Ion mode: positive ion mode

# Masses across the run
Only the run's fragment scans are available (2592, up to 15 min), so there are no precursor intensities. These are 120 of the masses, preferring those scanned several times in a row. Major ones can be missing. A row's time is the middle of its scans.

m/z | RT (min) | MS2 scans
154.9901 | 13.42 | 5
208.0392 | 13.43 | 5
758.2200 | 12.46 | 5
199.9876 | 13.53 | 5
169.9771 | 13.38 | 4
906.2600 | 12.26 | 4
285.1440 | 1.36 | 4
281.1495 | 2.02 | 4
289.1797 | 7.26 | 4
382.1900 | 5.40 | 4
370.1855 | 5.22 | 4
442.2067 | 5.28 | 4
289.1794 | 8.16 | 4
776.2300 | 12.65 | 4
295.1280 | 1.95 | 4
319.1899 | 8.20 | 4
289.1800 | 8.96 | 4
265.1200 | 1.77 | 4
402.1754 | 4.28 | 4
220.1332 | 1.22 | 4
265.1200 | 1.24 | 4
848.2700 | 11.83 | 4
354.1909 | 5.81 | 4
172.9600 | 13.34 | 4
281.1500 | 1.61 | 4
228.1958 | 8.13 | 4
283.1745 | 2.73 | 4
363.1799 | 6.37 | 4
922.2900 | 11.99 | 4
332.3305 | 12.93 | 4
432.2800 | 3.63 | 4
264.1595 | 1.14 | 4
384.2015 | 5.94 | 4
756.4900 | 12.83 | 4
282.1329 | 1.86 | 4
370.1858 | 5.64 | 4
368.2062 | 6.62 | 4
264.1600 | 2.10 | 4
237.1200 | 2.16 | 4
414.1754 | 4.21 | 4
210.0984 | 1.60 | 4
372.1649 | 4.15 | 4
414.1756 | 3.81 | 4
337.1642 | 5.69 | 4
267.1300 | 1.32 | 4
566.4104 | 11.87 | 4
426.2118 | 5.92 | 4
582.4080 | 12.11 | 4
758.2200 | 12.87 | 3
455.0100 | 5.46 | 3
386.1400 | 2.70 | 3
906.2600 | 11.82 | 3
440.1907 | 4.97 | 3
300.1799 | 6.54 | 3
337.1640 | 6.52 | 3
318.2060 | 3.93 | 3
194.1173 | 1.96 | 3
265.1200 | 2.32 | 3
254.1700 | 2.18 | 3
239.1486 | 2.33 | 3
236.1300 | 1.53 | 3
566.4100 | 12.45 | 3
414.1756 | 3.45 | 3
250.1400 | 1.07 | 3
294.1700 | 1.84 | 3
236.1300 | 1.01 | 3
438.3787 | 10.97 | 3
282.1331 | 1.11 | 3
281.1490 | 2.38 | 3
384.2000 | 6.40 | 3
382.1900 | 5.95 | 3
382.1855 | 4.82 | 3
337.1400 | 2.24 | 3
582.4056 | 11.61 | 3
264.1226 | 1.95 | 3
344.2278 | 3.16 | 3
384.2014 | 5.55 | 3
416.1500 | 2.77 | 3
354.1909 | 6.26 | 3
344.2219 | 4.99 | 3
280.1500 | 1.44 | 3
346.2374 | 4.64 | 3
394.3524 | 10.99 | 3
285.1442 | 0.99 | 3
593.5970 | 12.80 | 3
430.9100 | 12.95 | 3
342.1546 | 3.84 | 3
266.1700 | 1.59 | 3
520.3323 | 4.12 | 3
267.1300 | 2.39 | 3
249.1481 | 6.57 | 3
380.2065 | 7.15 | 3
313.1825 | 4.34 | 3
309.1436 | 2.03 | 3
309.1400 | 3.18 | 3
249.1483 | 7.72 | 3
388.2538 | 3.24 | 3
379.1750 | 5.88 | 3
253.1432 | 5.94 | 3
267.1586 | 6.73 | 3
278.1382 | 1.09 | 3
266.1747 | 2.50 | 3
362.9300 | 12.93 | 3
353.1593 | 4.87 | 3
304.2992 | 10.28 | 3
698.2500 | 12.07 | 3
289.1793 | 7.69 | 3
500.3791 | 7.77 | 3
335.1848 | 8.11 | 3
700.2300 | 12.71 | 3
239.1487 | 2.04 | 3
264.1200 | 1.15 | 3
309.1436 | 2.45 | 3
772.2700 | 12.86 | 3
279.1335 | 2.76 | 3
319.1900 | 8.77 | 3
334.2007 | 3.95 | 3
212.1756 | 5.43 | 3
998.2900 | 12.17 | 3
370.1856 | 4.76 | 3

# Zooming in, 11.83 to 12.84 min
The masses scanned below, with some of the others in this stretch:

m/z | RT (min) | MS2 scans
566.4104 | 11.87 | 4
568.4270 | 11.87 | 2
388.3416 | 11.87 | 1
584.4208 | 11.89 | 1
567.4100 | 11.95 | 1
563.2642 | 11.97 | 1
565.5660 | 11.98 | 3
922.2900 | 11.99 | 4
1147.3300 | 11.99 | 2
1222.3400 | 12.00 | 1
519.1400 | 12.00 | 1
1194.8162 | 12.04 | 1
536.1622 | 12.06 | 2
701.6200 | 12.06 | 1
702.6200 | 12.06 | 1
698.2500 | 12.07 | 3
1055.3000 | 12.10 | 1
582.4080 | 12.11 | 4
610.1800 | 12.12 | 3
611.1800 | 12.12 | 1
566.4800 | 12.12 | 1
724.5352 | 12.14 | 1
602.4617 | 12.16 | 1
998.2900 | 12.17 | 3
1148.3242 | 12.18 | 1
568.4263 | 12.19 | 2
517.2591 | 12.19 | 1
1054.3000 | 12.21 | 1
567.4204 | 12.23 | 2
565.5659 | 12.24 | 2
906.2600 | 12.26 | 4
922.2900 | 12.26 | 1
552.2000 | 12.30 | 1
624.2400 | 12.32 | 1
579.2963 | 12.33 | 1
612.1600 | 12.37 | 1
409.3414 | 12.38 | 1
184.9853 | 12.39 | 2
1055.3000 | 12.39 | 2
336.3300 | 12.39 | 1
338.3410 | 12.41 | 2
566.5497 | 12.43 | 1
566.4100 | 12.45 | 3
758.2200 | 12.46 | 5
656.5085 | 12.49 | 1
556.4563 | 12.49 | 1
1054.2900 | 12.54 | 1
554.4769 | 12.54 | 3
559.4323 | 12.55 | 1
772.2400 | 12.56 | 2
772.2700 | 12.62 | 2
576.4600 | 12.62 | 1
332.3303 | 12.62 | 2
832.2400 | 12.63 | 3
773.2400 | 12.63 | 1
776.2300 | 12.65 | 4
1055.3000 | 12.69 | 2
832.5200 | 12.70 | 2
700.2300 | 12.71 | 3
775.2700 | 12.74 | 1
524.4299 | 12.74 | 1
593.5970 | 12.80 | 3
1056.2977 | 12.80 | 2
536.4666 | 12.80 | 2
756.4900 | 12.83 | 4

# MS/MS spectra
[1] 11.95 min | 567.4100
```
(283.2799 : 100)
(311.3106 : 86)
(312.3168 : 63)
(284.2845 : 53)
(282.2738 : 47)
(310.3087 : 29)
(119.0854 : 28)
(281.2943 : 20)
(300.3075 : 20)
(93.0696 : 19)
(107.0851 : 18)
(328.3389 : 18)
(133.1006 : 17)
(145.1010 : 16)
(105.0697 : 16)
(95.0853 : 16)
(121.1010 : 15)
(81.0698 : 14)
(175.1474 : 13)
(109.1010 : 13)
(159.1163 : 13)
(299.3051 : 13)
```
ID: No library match. No formula scored well. Fragments with one fitting formula: 159.1163 C12H15+, 145.1010 C11H13+, 133.1006 C10H13+, 121.1010 C9H13+, 119.0854 C9H11+, 109.1010 C8H13+, 107.0851 C8H11+, 105.0697 C8H9+, 95.0853 C7H11+, 93.0696 C7H9+, 81.0698 C6H9+.

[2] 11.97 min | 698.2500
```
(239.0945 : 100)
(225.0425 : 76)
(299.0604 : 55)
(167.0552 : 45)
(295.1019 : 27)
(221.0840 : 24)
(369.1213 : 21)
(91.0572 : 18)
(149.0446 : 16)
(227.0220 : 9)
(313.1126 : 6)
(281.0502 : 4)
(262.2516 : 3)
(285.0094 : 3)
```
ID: Likely siloxane background ion. Confidence 0.95.

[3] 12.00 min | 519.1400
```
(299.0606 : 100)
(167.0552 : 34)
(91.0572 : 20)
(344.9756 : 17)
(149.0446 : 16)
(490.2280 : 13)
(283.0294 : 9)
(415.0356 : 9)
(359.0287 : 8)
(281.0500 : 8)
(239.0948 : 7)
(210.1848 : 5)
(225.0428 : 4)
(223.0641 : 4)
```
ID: Likely siloxane background ion. Confidence 0.95.

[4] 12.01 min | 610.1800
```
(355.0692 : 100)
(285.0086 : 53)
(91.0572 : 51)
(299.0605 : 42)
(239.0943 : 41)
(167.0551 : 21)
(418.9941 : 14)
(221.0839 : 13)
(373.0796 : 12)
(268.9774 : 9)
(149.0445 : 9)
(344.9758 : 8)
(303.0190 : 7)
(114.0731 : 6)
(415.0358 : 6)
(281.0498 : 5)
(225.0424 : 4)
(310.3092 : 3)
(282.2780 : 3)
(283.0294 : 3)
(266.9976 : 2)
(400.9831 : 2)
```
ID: Likely siloxane background ion. Confidence 0.95.

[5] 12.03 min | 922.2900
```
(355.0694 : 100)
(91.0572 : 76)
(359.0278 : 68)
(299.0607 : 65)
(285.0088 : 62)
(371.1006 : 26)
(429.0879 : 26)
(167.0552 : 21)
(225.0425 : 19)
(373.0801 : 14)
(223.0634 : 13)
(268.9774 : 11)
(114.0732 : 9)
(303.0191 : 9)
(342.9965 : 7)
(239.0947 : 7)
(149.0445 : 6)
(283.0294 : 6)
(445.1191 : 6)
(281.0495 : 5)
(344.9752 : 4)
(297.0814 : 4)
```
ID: Likely siloxane background ion. Confidence 0.95.

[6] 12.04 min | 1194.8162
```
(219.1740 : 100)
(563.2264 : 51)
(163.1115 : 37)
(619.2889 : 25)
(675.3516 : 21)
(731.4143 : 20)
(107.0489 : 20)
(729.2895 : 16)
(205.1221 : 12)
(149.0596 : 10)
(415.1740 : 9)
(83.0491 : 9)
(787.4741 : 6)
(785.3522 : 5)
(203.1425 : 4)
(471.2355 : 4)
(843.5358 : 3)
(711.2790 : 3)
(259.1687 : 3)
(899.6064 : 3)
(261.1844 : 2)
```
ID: [M+NH4]+ of C73H108O12, probably Antioxidant 1010, CC(C)(C)c1cc(CCC(=O)OCC(COC(=O)CCc2cc(C(C)(C)C)c(O)c(C(C)(C)C)c2)(COC(=O)CCc2cc(C(C)(C)C)c(O)c(C(C)(C)C)c2)COC(=O)CCc2cc(C(C)(C)C)c(O)c(C(C)(C)C)c2)cc(C(C)(C)C)c1O. Confidence 0.85.
Candidates for C73H108O12 [M+NH4]+, with the chance of each: 0.85 Antioxidant 1010, CC(C)(C)c1cc(CCC(=O)OCC(COC(=O)CCc2cc(C(C)(C)C)c(O)c(C(C)(C)C)c2)(COC(=O)CCc2cc(C(C)(C)C)c(O)c(C(C)(C)C)c2)COC(=O)CCc2cc(C(C)(C)C)c(O)c(C(C)(C)C)c2)cc(C(C)(C)C)c1O; 0.15 none of these
Peak formulas, by exact mass: 83.0491 C5H7O+; 107.0489 C7H7O+ hydroxybenzyl; 149.0596 C9H9O2+; 163.1115 C11H15O+; 203.1425 C14H19O+; 205.1221 C13H17O2+; 219.1740 C15H23O+ from *Cc1cc(C(C)(C)C)c(O)c(C(C)(C)C)c1; 415.1740 C23H27O7+; 675.3516 C40H51O9+; 729.2895 C41H45O12+; 731.4143 C44H59O9+; 785.3522 C45H53O12+; 787.4741 C48H67O9+

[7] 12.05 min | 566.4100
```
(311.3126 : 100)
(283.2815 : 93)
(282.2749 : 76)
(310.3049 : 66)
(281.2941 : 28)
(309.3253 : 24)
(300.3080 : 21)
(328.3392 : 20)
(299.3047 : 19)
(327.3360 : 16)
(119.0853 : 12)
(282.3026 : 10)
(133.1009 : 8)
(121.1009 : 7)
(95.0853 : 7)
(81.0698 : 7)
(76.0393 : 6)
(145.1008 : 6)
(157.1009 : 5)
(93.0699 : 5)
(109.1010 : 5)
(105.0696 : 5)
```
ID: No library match. No formula scored well. Fragments with one fitting formula: 157.1009 C12H13+, 145.1008 C11H13+, 133.1009 C10H13+, 121.1009 C9H13+, 119.0853 C9H11+, 95.0853 C7H11+, 93.0699 C7H9+, 81.0698 C6H9+, 76.0393 C2H6NO2+.

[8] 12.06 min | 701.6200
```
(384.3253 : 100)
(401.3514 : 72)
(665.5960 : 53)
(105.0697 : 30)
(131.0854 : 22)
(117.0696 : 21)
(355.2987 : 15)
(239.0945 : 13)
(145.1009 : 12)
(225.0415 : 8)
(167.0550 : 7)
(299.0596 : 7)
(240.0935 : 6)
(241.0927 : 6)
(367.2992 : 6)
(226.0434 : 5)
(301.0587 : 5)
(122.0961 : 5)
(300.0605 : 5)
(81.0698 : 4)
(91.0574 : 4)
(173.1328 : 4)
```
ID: Tentative composition C44H81N2O4+. Confidence 0.52.
Candidates for C44H80N2O4 [M+H]+, with the chance of each: 0.10 CCCCCCC(O)CCCCCCCCCCC(=O)NCc1cccc(CNC(=O)CCCCCCCCCCC(O)CCCCCC)c1; 0.08 CCCCCCC(O)CCCCCCCCCCC(=O)NCc1ccc(CNC(=O)CCCCCCCCCCC(O)CCCCCC)cc1; 0.82 none of these
Peak formulas, by exact mass: 81.0698 C6H9+; 105.0697 C8H9+; 117.0696 C9H9+; 122.0961 C8H12N+; 131.0854 C10H11+; 145.1009 C11H13+; 355.2987 C25H39O+; 367.2992 C26H39O+; 384.3253 C26H42NO+; 401.3514 C26H45N2O+; 665.5960 C44H77N2O2+ loss of 2 H2O

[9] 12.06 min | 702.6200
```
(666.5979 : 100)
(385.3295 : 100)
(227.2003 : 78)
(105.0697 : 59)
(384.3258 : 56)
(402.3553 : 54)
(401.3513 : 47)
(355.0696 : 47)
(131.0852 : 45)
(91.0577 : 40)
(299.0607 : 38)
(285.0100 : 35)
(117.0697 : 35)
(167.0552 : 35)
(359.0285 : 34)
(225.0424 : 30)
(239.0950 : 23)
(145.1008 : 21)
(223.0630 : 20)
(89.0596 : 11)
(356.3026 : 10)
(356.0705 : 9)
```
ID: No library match. No formula scored well. Precursor loses 2 H2O to 666.5979. Fragments with one fitting formula: 145.1008 C11H13+, 131.0852 C10H11+, 117.0697 C9H9+, 105.0697 C8H9+, 89.0596 C4H9O2+.

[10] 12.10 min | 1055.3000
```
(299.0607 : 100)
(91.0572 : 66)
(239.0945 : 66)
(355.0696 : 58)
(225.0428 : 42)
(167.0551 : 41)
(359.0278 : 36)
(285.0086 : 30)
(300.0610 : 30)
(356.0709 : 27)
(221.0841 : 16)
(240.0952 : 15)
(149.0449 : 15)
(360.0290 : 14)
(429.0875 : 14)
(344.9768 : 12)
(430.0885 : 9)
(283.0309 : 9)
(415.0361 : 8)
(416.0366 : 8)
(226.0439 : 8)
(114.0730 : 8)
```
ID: Likely siloxane background ion. Confidence 0.95.

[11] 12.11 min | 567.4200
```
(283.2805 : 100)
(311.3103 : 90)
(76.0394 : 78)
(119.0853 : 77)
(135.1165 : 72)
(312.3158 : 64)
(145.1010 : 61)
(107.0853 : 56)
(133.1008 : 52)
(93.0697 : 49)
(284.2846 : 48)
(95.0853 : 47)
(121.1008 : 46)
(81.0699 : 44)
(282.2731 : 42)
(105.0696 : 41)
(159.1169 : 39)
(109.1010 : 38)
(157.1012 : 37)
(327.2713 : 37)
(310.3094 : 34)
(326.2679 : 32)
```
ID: Ion C40H55O2+, likely [M+H]+ of C40H54O2; structure open. This scan alone may not settle the call. Confidence 0.78.
Candidates for C40H54O2 [M+H]+, with the chance of each: 0.10 Diatoxanthin, CC(C#CC1=C(C)CC(O)CC1(C)C)=CC=CC(C)=CC=CC=C(C)C=CC=C(C)C=CC1=C(C)CC(O)CC1(C)C; 0.90 none of these
Peak formulas, by exact mass: 81.0699 C6H9+; 93.0697 C7H9+; 95.0853 C7H11+; 105.0696 C8H9+; 107.0853 C8H11+; 109.1010 C8H13+; 119.0853 C9H11+; 121.1008 C9H13+; 133.1008 C10H13+; 135.1165 C10H15+; 145.1010 C11H13+; 157.1012 C12H13+; 159.1169 C12H15+

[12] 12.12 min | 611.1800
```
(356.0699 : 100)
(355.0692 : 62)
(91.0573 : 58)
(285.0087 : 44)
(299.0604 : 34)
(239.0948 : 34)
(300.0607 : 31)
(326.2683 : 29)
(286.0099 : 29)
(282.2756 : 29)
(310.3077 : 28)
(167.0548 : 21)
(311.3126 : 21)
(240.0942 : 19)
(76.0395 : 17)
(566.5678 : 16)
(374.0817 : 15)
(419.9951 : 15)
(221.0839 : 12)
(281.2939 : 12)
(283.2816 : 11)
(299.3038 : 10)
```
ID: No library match. No formula scored well. Fragments with one fitting formula: 76.0395 C2H6NO2+.

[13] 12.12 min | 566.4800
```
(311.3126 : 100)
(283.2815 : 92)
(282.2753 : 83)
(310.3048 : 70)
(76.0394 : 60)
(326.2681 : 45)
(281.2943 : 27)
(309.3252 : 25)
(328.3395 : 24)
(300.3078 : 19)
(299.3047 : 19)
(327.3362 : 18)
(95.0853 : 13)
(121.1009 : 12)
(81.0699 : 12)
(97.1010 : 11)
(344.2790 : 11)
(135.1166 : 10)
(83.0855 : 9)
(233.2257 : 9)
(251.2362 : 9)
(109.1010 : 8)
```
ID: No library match. No formula scored well. Fragments with one fitting formula: 135.1166 C10H15+, 121.1009 C9H13+, 109.1010 C8H13+, 97.1010 C7H13+, 95.0853 C7H11+, 83.0855 C6H11+, 81.0699 C6H9+, 76.0394 C2H6NO2+.

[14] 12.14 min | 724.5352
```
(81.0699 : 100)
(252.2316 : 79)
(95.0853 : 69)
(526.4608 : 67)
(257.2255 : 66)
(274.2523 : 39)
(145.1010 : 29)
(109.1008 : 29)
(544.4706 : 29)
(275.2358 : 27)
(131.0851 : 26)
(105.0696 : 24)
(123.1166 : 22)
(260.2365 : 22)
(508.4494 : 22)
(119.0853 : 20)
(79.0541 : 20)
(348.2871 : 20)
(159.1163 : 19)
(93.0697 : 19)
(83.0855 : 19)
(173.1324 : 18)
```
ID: Likely the lipid HexCer 35:4;O3 (C41H73NO9, [M+H]+). Confidence 0.81.
Peak formulas, by exact mass: 79.0541 C6H7+; 81.0699 C6H9+; 83.0855 C6H11+; 93.0697 C7H9+; 95.0853 C7H11+; 105.0696 C8H9+; 109.1008 C8H13+; 119.0853 C9H11+; 123.1166 C9H15+; 131.0851 C10H11+; 145.1010 C11H13+; 159.1163 C12H15+; 173.1324 C13H17+; 252.2316 C16H30NO+; 257.2255 C19H29+; 260.2365 C18H30N+; 274.2523 C19H32N+; 275.2358 C19H31O+; 526.4608 C35H60NO2+; 544.4706 C35H62NO3+

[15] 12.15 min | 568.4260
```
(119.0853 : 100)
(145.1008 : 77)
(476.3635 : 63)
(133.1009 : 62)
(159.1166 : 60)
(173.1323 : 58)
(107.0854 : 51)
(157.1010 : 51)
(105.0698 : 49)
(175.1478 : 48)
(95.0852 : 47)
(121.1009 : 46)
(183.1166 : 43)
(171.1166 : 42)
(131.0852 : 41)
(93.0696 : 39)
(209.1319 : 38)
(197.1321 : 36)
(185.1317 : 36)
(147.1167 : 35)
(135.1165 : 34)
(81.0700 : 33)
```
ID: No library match. Ranked ion formulas (unconfirmed): C38H54N3O+ 0.34. Fragments with one fitting formula: 173.1323 C13H17+, 171.1166 C13H15+, 159.1166 C12H15+, 157.1010 C12H13+, 147.1167 C11H15+, 145.1008 C11H13+, 135.1165 C10H15+, 133.1009 C10H13+, 131.0852 C10H11+, 121.1009 C9H13+, 119.0853 C9H11+, 107.0854 C8H11+, 105.0698 C8H9+, 95.0852 C7H11+, 93.0696 C7H9+, 81.0700 C6H9+.

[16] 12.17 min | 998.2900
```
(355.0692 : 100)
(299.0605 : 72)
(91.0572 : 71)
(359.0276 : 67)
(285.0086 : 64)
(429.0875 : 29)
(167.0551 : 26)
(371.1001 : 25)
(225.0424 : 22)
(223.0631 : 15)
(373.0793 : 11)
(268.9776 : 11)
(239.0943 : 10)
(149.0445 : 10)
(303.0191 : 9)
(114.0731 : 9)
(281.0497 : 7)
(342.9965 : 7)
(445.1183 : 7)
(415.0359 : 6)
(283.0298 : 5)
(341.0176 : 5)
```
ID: Likely siloxane background ion. Confidence 0.95.

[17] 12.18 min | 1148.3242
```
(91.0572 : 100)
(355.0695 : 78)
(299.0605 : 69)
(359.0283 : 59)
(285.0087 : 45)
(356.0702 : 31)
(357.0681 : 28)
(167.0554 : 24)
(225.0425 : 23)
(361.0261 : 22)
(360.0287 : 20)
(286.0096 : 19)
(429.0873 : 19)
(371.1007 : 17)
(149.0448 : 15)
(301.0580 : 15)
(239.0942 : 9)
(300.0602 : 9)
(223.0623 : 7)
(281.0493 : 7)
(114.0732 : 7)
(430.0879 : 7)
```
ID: Likely siloxane background ion. Confidence 0.95.

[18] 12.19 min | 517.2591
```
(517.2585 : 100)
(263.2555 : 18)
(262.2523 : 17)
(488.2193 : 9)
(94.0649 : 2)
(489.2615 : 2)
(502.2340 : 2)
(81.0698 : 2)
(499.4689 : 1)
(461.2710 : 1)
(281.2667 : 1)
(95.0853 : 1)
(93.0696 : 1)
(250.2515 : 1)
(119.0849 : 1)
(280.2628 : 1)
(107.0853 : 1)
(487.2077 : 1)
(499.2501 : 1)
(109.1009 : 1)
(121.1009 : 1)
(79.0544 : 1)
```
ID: Tentative composition C33H33N4O2+.

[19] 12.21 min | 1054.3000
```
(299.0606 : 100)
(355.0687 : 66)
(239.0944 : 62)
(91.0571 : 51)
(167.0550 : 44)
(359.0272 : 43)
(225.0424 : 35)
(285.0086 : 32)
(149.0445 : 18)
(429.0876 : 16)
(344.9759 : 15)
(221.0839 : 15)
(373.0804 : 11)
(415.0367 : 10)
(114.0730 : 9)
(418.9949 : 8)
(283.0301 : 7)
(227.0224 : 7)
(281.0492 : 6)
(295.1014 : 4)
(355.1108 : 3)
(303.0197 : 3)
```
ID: Likely siloxane background ion. Confidence 0.95.

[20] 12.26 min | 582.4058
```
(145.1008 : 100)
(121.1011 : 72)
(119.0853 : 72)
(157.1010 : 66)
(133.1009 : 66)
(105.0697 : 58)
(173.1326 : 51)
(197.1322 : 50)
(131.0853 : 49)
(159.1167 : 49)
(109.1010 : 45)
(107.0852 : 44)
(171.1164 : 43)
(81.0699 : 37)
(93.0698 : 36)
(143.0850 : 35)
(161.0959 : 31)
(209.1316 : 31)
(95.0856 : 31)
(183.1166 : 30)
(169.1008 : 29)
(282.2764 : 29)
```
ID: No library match. No formula scored well. Fragments with one fitting formula: 173.1326 C13H17+, 171.1164 C13H15+, 169.1008 C13H13+, 159.1167 C12H15+, 157.1010 C12H13+, 145.1008 C11H13+, 143.0850 C11H11+, 133.1009 C10H13+, 131.0853 C10H11+, 121.1011 C9H13+, 119.0853 C9H11+, 109.1010 C8H13+, 107.0852 C8H11+, 105.0697 C8H9+, 95.0856 C7H11+, 93.0698 C7H9+, 81.0699 C6H9+.

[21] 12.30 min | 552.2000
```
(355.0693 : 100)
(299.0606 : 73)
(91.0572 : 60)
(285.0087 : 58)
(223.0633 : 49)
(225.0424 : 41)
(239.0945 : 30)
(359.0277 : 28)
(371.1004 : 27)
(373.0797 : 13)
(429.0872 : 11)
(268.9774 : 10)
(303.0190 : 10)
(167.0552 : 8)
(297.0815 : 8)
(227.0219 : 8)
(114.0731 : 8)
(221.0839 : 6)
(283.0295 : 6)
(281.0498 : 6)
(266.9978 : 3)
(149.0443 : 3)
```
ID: Likely siloxane background ion. Confidence 0.95.

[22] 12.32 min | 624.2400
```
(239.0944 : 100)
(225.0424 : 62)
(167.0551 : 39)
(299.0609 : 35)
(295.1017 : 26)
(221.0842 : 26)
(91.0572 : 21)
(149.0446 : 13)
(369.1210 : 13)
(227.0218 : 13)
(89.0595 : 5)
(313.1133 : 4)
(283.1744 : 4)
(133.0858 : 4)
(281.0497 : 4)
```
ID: Likely siloxane background ion. Confidence 0.95.

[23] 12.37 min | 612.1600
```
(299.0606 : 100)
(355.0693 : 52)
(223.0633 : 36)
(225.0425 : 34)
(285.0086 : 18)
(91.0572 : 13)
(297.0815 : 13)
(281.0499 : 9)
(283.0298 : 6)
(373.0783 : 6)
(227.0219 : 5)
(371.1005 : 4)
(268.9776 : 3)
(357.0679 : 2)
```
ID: Likely siloxane background ion. Confidence 0.95.

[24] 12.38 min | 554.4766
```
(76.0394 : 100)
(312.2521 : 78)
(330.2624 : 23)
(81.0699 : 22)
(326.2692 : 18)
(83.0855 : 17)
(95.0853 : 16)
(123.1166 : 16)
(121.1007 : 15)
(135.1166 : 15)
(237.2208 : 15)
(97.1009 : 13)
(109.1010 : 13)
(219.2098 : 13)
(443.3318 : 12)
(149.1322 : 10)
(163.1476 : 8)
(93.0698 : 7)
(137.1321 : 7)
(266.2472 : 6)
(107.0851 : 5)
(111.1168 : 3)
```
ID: Ion C33H64NO5+, likely [M+H]+ of C33H63NO5; structure open. Confidence 0.99. Likely class: Carboxylic acids and derivatives.
Candidates for C33H63NO5 [M+H]+, with the chance of each: 0.10 Topostin B-553, CCCCCCCCCCCCCC(CC(=O)NCC(=O)O)OC(=O)CCCCCCCCCCCC(C)C; 0.05 CC(C)CCCCCCCCCCCC(=O)OC(CCCCCCCCCCC(C)C)CC(=O)NCC(=O)O; 0.85 none of these
Peak formulas, by exact mass: 76.0394 C2H6NO2+; 81.0699 C6H9+; 83.0855 C6H11+; 93.0698 C7H9+; 95.0853 C7H11+; 97.1009 C7H13+; 107.0851 C8H11+; 109.1010 C8H13+; 121.1007 C9H13+; 123.1166 C9H15+; 135.1166 C10H15+; 137.1321 C10H17+; 149.1322 C11H17+; 163.1476 C12H19+; 219.2098 C16H27+; 237.2208 C16H29O+; 266.2472 C17H32NO+; 312.2521 C18H34NO3+; 326.2692 C19H36NO3+; 330.2624 C18H36NO4+

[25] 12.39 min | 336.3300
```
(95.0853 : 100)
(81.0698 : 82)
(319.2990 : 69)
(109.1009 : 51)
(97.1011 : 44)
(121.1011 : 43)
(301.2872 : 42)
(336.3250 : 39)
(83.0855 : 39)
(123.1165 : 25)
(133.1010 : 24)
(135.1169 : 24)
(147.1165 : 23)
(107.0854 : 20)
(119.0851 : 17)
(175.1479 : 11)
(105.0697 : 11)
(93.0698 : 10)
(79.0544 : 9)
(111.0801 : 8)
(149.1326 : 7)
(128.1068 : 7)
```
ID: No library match. No formula scored well. Fragments with one fitting formula: 135.1169 C10H15+, 133.1010 C10H13+, 128.1068 C7H14NO+, 123.1165 C9H15+, 121.1011 C9H13+, 119.0851 C9H11+, 111.0801 C7H11O+, 109.1009 C8H13+, 107.0854 C8H11+, 105.0697 C8H9+, 97.1011 C7H13+, 95.0853 C7H11+, 93.0698 C7H9+, 83.0855 C6H11+, 81.0698 C6H9+, 79.0544 C6H7+.

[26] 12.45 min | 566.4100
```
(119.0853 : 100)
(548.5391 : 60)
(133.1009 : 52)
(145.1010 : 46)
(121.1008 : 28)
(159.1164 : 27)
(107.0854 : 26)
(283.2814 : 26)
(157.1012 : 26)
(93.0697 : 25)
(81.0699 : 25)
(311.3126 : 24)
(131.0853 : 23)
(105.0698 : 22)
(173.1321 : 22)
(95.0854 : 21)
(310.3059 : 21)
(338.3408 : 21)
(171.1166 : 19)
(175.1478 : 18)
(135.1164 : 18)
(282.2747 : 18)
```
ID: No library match. No formula scored well. Fragments with one fitting formula: 173.1321 C13H17+, 171.1166 C13H15+, 159.1164 C12H15+, 157.1012 C12H13+, 145.1010 C11H13+, 135.1164 C10H15+, 133.1009 C10H13+, 131.0853 C10H11+, 121.1008 C9H13+, 119.0853 C9H11+, 107.0854 C8H11+, 105.0698 C8H9+, 95.0854 C7H11+, 93.0697 C7H9+, 81.0699 C6H9+.

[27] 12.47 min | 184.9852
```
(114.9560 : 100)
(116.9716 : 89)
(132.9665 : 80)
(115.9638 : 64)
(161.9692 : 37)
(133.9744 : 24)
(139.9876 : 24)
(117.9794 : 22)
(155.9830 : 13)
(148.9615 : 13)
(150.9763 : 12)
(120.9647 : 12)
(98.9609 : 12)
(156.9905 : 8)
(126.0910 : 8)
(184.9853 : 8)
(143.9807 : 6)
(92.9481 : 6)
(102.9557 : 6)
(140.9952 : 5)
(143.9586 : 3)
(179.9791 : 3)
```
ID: Likely inorganic or metal-containing ion. Confidence 0.80.

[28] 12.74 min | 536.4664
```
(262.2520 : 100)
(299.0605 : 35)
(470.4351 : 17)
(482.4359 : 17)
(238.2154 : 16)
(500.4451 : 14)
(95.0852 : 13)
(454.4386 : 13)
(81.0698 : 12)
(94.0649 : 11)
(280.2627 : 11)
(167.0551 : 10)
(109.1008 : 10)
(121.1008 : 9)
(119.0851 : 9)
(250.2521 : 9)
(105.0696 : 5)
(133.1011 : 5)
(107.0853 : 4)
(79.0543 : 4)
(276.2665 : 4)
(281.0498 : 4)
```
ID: Likely the lipid Cer 33:3;O3 (C33H61NO4, [M+H]+). Confidence 0.90.
Peak formulas, by exact mass: 79.0543 C6H7+; 81.0698 C6H9+; 94.0649 C6H8N+; 95.0852 C7H11+; 105.0696 C8H9+; 107.0853 C8H11+; 109.1008 C8H13+; 119.0851 C9H11+; 121.1008 C9H13+; 133.1011 C10H13+; 238.2154 C15H28NO+; 250.2521 C17H32N+; 262.2520 C18H32N+; 280.2627 C18H34NO+; 454.4386 C32H56N+; 470.4351 C32H56NO+; 482.4359 C33H56NO+ loss of 3 H2O; 500.4451 C33H58NO2+ loss of 2 H2O

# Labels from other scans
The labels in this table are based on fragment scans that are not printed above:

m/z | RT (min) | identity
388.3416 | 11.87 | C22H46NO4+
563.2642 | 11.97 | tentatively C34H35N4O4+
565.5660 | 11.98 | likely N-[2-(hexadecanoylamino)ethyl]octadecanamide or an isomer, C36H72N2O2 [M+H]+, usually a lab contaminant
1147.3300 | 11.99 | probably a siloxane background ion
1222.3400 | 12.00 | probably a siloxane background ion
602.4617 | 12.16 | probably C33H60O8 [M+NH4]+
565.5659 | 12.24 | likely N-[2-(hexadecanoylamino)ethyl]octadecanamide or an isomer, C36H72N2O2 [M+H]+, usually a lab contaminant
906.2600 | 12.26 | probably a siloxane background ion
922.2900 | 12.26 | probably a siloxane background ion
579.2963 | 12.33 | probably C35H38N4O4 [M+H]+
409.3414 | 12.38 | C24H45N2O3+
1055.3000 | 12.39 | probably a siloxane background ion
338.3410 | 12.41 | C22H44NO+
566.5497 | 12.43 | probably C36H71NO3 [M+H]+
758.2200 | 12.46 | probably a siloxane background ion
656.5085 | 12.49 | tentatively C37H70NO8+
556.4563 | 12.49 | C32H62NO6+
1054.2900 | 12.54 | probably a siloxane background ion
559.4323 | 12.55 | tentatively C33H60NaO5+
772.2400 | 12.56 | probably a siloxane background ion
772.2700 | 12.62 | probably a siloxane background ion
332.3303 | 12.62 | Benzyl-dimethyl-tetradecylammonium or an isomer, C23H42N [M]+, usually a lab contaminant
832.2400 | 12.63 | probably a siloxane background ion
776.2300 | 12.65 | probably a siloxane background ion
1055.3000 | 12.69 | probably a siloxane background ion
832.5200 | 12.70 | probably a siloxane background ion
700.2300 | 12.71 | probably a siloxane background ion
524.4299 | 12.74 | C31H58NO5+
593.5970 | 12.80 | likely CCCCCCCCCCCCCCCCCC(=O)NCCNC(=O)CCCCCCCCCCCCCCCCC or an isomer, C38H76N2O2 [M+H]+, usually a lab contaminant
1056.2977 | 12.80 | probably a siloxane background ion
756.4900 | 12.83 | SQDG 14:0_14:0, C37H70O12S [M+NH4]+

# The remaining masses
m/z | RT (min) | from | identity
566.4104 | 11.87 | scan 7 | no label
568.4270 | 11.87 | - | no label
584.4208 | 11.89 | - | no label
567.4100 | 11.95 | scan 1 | no label
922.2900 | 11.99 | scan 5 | probably a siloxane background ion
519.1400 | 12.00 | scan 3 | probably a siloxane background ion
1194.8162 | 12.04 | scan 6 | likely Antioxidant 1010, C73H108O12 [M+NH4]+, usually a lab contaminant
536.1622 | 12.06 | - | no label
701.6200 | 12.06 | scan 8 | tentatively C44H81N2O4+
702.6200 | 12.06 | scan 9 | no label
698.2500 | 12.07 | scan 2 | probably a siloxane background ion
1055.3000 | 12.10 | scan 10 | probably a siloxane background ion
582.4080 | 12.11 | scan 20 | no label
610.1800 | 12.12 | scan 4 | probably a siloxane background ion
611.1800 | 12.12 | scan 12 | no label
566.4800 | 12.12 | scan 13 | no label
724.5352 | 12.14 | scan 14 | likely HexCer 35:4;O3, C41H73NO9 [M+H]+
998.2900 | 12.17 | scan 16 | probably a siloxane background ion
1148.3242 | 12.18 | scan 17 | probably a siloxane background ion
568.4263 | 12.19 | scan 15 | no label
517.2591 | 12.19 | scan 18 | tentatively C33H33N4O2+
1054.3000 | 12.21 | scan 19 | probably a siloxane background ion
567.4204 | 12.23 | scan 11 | probably C40H54O2 [M+H]+
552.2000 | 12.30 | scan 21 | probably a siloxane background ion
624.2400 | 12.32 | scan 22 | probably a siloxane background ion
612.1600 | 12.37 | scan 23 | probably a siloxane background ion
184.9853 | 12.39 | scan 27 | probably an inorganic or metal-containing ion
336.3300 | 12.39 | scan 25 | no label
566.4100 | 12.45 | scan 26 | no label
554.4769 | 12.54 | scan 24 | probably C33H63NO5 [M+H]+
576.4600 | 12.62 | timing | probably [M+Na]+ of the molecule that gives 554.4769 (C33H63NO5)
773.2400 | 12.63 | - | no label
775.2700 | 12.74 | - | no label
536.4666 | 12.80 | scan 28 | likely Cer 33:3;O3, C33H61NO4 [M+H]+

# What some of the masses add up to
- At 12.54 min, 2 masses probably come from one molecule, C33H63NO5: 554.4769 [M+H]+ and 576.4600 [M+Na]+.